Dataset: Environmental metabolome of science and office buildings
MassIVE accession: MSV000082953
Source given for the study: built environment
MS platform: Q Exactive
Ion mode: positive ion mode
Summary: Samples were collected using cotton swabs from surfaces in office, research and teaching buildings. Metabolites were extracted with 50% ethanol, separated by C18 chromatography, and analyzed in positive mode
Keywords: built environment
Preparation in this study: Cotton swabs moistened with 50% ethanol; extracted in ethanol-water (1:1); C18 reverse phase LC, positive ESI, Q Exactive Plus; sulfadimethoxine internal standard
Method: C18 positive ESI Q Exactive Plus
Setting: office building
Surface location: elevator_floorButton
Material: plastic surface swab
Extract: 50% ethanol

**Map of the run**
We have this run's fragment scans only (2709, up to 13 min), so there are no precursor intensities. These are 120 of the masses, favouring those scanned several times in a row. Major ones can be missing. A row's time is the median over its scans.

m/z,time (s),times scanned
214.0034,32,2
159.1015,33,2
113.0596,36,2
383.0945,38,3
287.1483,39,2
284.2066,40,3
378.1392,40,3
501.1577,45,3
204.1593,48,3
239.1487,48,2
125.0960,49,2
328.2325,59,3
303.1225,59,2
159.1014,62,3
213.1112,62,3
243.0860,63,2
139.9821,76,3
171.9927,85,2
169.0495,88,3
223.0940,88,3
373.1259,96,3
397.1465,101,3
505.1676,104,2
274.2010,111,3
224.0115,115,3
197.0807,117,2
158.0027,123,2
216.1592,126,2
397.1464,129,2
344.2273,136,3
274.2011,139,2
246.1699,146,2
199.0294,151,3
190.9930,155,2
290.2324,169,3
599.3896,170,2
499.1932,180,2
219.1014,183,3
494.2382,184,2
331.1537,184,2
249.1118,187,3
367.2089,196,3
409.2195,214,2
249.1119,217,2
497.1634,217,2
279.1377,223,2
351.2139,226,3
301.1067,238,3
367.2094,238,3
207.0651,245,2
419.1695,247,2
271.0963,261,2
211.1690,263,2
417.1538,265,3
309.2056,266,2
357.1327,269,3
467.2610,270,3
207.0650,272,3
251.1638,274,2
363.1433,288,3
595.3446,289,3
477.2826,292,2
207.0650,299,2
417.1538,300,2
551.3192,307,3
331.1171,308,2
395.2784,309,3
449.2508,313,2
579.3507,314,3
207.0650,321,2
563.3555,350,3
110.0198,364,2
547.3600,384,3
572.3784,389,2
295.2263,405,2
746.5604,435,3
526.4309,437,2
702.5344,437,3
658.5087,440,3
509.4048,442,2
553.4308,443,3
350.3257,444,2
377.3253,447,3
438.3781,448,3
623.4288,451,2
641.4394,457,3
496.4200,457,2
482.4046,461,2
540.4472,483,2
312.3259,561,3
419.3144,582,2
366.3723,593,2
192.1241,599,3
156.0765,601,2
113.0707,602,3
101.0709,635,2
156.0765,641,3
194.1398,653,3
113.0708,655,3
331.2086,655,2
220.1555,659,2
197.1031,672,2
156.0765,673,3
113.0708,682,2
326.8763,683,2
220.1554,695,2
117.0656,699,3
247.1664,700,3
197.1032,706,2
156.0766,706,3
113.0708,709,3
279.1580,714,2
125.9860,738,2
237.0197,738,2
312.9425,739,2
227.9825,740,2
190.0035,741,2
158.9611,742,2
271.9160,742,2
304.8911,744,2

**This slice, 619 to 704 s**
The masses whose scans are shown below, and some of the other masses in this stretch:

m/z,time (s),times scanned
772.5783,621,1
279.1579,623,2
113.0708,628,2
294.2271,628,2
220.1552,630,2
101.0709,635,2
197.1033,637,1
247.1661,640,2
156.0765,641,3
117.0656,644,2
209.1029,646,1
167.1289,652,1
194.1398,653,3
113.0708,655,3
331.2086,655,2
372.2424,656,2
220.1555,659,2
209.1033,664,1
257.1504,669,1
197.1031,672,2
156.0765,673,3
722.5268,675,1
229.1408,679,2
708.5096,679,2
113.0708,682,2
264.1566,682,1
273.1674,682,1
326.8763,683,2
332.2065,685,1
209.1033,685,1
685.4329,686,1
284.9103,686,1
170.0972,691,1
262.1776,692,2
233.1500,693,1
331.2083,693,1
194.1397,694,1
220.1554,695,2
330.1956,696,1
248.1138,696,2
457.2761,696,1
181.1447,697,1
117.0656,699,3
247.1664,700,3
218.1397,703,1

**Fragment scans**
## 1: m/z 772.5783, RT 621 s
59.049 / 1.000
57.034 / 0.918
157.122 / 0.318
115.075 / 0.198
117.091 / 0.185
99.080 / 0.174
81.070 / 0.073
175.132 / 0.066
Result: Likely formula C39H78O13 ([M+NH4]+, ion C39H82NO13+). Estimated probability 0.82.
Fragment ions: 57.034 = C3H5O+; 59.049 = C3H7O+; 81.070 = C6H9+; 99.080 = C6H11O+; 115.075 = C6H11O2+; 117.091 = C6H13O2+; 157.122 = C9H17O2+; 175.132 = C9H19O3+
Possible structures for C39H78O13 [M+NH4]+ (probability): C=CCOCC(C)OCC(C)OCC(C)OCC(C)OCC(C)OCC(C)OCC(C)OCC(C)OCC(C)OCC(C)OCC(C)OCC(C)O (in silico): 0.13; C=CCOC(C)COC(C)COC(C)COC(C)COC(C)COC(C)COC(C)COC(C)COC(C)COC(C)COC(C)COC(C)CO (in silico): 0.06; none of these: 0.81

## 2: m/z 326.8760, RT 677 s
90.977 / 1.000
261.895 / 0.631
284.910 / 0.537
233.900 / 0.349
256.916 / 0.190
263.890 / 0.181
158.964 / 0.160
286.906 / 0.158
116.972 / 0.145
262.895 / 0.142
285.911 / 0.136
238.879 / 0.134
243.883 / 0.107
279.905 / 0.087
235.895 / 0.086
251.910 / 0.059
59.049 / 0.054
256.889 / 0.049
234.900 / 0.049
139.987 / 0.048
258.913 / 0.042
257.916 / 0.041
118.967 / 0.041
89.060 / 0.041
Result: Likely inorganic or metal-containing ion. Estimated probability 0.80.

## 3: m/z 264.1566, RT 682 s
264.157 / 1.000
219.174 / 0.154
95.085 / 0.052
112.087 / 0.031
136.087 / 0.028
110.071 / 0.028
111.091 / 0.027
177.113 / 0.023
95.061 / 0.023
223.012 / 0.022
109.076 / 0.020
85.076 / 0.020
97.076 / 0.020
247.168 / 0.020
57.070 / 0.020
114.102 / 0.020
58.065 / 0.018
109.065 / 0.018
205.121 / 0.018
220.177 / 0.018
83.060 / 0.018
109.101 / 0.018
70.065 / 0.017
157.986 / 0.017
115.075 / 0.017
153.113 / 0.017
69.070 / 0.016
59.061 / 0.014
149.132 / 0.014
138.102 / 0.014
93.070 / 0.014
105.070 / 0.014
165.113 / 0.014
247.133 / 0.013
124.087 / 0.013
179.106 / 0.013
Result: Low-mass fragments fit 165.113 C8H13N4+, 153.113 C7H13N4+, 149.132 C11H17+, 115.075 C6H11O2+, 114.102 C5H12N3+, 112.087 C5H10N3+, 111.091 C6H11N2+, 109.101 C8H13+, 109.065 C7H9O+, 97.076 C5H9N2+, 95.085 C7H11+, 93.070 C7H9+, 85.076 C4H9N2+, 83.060 C4H7N2+, 70.065 C4H8N+, 69.070 C5H9+, 59.061 C2H7N2+, 58.065 C3H8N+, 57.070 C4H9+. No confident formula. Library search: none.

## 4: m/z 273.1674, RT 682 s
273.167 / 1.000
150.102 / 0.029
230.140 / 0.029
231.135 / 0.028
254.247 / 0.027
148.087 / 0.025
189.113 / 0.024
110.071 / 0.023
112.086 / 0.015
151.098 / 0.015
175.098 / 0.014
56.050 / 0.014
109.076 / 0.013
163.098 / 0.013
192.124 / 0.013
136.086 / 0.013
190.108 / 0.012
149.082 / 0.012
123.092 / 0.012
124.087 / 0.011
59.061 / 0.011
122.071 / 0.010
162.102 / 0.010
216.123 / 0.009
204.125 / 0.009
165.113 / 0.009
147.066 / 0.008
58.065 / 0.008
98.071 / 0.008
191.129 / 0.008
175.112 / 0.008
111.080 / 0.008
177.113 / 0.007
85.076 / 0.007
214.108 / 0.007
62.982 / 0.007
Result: Low-mass fragments fit 165.113 C8H13N4+, 163.098 C8H11N4+, 162.102 C9H12N3+, 151.098 C7H11N4+, 150.102 C8H12N3+, 149.082 C7H9N4+, 148.087 C8H10N3+, 136.086 C7H10N3+, 124.087 C6H10N3+, 123.092 C7H11N2+, 122.071 C6H8N3+, 112.086 C5H10N3+, 111.080 C7H11O+, 110.071 C5H8N3+, 109.076 C6H9N2+, 98.071 C4H8N3+, 85.076 C4H9N2+, 59.061 C2H7N2+, 58.065 C3H8N+, 56.050 C3H6N+. Possible markers: 110.071 (histidine immonium). No confident formula. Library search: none.

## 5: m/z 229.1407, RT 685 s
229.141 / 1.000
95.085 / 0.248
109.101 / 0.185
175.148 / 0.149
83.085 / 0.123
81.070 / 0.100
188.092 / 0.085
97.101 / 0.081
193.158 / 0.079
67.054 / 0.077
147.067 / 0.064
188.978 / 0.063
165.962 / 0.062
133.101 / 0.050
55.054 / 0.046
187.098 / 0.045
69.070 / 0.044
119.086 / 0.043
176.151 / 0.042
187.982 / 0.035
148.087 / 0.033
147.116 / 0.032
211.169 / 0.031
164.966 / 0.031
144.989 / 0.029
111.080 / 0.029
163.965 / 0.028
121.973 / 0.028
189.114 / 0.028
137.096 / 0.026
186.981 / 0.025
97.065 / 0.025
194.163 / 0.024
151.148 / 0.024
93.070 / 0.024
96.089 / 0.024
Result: Low-mass fragments fit 148.087 C8H10N3+. No confident formula. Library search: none.

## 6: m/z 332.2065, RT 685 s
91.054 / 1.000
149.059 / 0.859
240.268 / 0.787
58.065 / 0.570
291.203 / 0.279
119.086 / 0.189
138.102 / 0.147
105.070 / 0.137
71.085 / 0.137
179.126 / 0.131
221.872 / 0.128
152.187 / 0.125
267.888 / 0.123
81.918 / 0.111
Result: Best ion formula, uncertain: C16H30NO6+. The call may need more than this one scan. Estimated probability 0.71.
Fragment ions: 58.065 = C3H8N+; 71.085 = C5H11+; 91.054 = C7H7+; 105.070 = C8H9+; 119.086 = C9H11+; 149.059 = C9H9O2+

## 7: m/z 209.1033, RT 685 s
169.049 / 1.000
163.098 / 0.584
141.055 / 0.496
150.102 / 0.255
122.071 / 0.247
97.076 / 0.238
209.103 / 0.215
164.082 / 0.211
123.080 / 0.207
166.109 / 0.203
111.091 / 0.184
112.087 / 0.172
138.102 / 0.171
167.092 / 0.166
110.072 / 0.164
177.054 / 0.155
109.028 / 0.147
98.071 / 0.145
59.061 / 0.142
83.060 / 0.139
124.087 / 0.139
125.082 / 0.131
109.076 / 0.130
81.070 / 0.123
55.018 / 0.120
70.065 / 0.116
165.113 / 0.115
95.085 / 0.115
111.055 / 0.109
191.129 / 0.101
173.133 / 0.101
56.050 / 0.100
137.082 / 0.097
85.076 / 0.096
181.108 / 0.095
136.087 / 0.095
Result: Best ion formula, uncertain: C9H13N4O2+. This scan alone may not settle the call. Estimated probability 0.76.
Fragment ions: 55.018 = C3H3O+; 56.050 = C3H6N+; 59.061 = C2H7N2+; 70.065 = C4H8N+; 81.070 = C6H9+; 83.060 = C4H7N2+; 85.076 = C4H9N2+; 95.085 = C7H11+; 97.076 = C5H9N2+; 98.071 = C4H8N3+; 109.028 = C6H5O2+; 109.076 = C6H9N2+; 110.072 = C5H8N3+; 111.055 = C5H7N2O+; 111.091 = C6H11N2+; 112.087 = C5H10N3+; 122.071 = C6H8N3+; 124.087 = C6H10N3+; 125.082 = C5H9N4+; 136.087 = C7H10N3+; 137.082 = C6H9N4+; 138.102 = C7H12N3+; 150.102 = C8H12N3+; 163.098 = C8H11N4+; 164.082 = C8H10N3O+; 165.113 = C8H13N4+; 167.092 = C7H11N4O+; 181.108 = C8H13N4O+; 209.103 = C9H13N4O2+ precursor

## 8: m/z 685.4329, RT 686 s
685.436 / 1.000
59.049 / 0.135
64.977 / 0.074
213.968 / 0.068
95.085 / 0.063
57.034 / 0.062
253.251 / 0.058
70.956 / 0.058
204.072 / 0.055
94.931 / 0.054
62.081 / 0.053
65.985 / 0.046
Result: Best ion formula, uncertain: C42H63NaO4P+. Another ion of the same compound would help confirm this.

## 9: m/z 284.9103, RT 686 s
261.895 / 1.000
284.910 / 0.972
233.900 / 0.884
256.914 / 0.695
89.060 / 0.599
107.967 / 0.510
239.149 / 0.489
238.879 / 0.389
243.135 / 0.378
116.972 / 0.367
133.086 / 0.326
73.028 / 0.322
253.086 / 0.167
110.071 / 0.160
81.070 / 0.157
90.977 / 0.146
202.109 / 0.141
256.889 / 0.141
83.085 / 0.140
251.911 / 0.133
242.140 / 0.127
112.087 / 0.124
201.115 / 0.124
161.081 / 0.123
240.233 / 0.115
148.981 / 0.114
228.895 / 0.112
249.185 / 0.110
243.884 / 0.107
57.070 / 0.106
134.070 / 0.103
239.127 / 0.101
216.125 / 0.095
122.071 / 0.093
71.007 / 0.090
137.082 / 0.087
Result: Likely inorganic or metal-containing ion. This scan alone may not settle the call. Estimated probability 0.78.

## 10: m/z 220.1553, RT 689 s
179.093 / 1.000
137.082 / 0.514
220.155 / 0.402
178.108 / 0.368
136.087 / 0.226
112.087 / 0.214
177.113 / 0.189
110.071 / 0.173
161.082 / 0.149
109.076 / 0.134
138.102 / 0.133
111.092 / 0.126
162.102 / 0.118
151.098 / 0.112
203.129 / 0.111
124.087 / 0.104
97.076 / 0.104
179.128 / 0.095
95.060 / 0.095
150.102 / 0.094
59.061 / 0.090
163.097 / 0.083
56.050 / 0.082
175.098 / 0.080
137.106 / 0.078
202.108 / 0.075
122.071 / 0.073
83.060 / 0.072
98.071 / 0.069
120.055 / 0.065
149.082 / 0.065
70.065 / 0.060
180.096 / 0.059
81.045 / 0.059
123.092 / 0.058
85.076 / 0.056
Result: Best ion formula, uncertain: C11H18N5+. Estimated probability 0.52.
Fragment ions: 56.050 = C3H6N+; 59.061 = C2H7N2+; 70.065 = C4H8N+; 81.045 = C4H5N2+; 83.060 = C4H7N2+; 85.076 = C4H9N2+; 95.060 = C5H7N2+; 97.076 = C5H9N2+; 98.071 = C4H8N3+; 109.076 = C6H9N2+; 110.071 = C5H8N3+; 111.092 = C6H11N2+; 112.087 = C5H10N3+; 120.055 = C6H6N3+; 122.071 = C6H8N3+; 123.092 = C7H11N2+; 124.087 = C6H10N3+; 136.087 = C7H10N3+; 137.082 = C6H9N4+; 138.102 = C7H12N3+; 149.082 = C7H9N4+; 150.102 = C8H12N3+; 151.098 = C7H11N4+; 161.082 = C8H9N4+; 162.102 = C9H12N3+; 163.097 = C8H11N4+; 175.098 = C9H11N4+; 178.108 = C8H12N5+; 179.128 = C9H15N4+; 203.129 = C11H15N4+; 220.155 = C11H18N5+ precursor

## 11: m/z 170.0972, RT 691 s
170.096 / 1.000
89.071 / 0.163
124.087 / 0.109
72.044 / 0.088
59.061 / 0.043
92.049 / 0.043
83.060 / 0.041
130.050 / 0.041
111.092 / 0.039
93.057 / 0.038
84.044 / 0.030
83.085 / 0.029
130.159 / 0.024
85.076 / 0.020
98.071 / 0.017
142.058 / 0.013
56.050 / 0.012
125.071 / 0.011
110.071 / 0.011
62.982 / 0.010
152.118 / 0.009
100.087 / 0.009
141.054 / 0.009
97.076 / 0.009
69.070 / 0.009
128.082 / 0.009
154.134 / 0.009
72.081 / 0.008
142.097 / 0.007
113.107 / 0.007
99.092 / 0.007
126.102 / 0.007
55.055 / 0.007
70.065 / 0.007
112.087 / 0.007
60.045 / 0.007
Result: Precursor loses C6H6 to 92.049. Low-mass fragments fit 92.049 C6H6N+. No confident formula. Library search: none.

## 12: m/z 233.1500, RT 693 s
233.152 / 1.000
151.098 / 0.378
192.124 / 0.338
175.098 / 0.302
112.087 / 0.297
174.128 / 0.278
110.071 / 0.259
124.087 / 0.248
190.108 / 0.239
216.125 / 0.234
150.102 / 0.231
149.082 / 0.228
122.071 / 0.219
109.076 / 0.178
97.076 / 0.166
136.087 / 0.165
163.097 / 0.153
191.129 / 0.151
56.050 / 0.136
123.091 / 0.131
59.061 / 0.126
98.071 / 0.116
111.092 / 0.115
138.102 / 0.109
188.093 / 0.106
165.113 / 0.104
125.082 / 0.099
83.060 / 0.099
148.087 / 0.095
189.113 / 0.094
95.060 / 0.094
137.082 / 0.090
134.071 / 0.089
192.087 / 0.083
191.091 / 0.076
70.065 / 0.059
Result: Best ion formula, uncertain: C11H17N6+. Another ion of the same compound would help confirm this. Estimated probability 0.73.
Fragment ions: 56.050 = C3H6N+; 59.061 = C2H7N2+; 70.065 = C4H8N+; 83.060 = C4H7N2+; 95.060 = C5H7N2+; 97.076 = C5H9N2+; 98.071 = C4H8N3+; 109.076 = C6H9N2+; 110.071 = C5H8N3+; 111.092 = C6H11N2+; 112.087 = C5H10N3+; 122.071 = C6H8N3+; 123.091 = C7H11N2+; 124.087 = C6H10N3+; 125.082 = C5H9N4+; 134.071 = C7H8N3+; 136.087 = C7H10N3+; 137.082 = C6H9N4+; 138.102 = C7H12N3+; 148.087 = C8H10N3+; 149.082 = C7H9N4+; 150.102 = C8H12N3+; 151.098 = C7H11N4+; 163.097 = C8H11N4+; 165.113 = C8H13N4+; 175.098 = C9H11N4+; 188.093 = C9H10N5+; 189.113 = C10H13N4+; 190.108 = C9H12N5+; 191.129 = C10H15N4+; 192.124 = C9H14N5+; 216.125 = C11H14N5+; 233.152 = C11H17N6+ precursor

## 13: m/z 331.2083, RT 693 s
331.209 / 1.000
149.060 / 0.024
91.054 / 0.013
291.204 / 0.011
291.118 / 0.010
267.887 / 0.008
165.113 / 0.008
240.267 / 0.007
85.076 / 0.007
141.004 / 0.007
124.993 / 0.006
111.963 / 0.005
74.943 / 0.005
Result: Low-mass fragments fit 91.054 C7H7+, 85.076 C4H9N2+. Possible markers: 91.054 (benzyl or tropylium). No confident formula. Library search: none.

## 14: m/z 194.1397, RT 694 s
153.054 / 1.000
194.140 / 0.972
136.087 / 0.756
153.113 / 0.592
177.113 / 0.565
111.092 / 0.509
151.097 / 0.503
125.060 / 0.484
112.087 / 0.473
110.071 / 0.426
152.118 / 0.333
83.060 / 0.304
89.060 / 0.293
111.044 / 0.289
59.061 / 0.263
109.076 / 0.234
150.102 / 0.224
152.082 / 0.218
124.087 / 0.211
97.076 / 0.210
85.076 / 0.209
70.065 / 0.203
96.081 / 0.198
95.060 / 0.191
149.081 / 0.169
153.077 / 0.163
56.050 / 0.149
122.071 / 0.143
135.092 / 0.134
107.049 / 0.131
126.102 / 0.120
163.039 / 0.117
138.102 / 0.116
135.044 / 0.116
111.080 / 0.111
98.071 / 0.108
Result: Best ion formula, uncertain: C9H16N5+. Estimated probability 0.88.
Fragment ions: 56.050 = C3H6N+; 59.061 = C2H7N2+; 70.065 = C4H8N+; 83.060 = C4H7N2+; 85.076 = C4H9N2+; 95.060 = C5H7N2+; 96.081 = C6H10N+; 97.076 = C5H9N2+; 98.071 = C4H8N3+; 109.076 = C6H9N2+; 110.071 = C5H8N3+; 111.092 = C6H11N2+; 112.087 = C5H10N3+; 122.071 = C6H8N3+; 124.087 = C6H10N3+; 126.102 = C6H12N3+; 135.092 = C8H11N2+; 136.087 = C7H10N3+; 138.102 = C7H12N3+; 149.081 = C7H9N4+; 150.102 = C8H12N3+; 151.097 = C7H11N4+; 152.118 = C8H14N3+; 153.113 = C7H13N4+; 194.140 = C9H16N5+ precursor

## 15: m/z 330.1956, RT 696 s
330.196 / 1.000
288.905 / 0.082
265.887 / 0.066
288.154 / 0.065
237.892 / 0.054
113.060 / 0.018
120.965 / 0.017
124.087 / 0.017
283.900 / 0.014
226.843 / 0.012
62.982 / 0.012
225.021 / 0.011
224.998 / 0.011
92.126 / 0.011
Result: Low-mass fragments fit 124.087 C6H10N3+, 113.060 C6H9O2+. No confident formula. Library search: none.

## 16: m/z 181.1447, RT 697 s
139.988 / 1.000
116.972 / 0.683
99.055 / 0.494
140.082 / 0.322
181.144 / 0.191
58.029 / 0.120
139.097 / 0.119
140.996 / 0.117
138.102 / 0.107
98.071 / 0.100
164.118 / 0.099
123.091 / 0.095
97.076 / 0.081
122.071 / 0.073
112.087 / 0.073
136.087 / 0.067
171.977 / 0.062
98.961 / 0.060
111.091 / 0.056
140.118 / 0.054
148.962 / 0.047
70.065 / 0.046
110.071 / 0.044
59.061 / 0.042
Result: Best ion formula, uncertain: C9H17N4+. The call may need more than this one scan. Some main peaks are unassigned, so the spectrum may be mixed.

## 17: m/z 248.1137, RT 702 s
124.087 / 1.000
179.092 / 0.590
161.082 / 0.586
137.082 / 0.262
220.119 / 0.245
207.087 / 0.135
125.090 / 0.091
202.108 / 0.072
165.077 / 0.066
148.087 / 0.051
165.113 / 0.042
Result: Best ion formula, uncertain: C11H14N5O2+. Estimated probability 0.61.
Fragment ions: 124.087 = C6H10N3+; 137.082 = C6H9N4+; 148.087 = C8H10N3+; 161.082 = C8H9N4+; 165.077 = C7H9N4O+; 165.113 = C8H13N4+; 179.092 = C8H11N4O+; 202.108 = C10H12N5+; 207.087 = C9H11N4O2+; 220.119 = C10H14N5O+

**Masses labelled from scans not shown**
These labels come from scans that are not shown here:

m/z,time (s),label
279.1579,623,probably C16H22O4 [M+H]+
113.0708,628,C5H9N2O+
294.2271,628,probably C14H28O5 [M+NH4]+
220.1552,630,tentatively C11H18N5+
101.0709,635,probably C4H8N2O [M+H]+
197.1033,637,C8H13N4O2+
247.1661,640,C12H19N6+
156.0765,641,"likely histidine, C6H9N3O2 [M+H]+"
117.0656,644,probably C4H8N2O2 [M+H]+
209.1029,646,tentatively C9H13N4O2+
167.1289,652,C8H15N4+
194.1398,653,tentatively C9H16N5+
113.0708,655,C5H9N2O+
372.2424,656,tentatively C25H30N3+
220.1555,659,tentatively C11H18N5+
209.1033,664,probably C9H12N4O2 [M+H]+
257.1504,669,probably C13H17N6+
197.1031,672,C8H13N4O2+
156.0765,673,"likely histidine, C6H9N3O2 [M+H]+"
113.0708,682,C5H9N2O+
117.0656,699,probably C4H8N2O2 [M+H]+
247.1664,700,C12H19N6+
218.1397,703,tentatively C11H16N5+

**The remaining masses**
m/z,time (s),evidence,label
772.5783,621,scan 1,probably C39H78O13 [M+NH4]+
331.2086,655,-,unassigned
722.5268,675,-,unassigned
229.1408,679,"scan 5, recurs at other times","unassigned (perhaps background, or a peak's tail)"
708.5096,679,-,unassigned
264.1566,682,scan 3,unassigned
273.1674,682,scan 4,unassigned
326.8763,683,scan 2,probably an inorganic or metal-containing ion
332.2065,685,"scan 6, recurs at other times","tentatively C16H30NO6+ (perhaps background, or a peak's tail)"
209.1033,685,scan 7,tentatively C9H13N4O2+
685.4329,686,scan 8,tentatively C42H63NaO4P+
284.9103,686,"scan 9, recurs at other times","probably an inorganic or metal-containing ion (perhaps background, or a peak's tail)"
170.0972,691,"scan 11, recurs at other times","unassigned (perhaps background, or a peak's tail)"
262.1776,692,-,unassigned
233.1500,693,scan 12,tentatively C11H17N6+
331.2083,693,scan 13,unassigned
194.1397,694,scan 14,tentatively C9H16N5+
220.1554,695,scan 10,tentatively C11H18N5+
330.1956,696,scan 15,unassigned
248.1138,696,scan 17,tentatively C11H14N5O2+
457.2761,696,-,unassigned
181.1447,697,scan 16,tentatively C9H17N4+ (the spectrum may be mixed)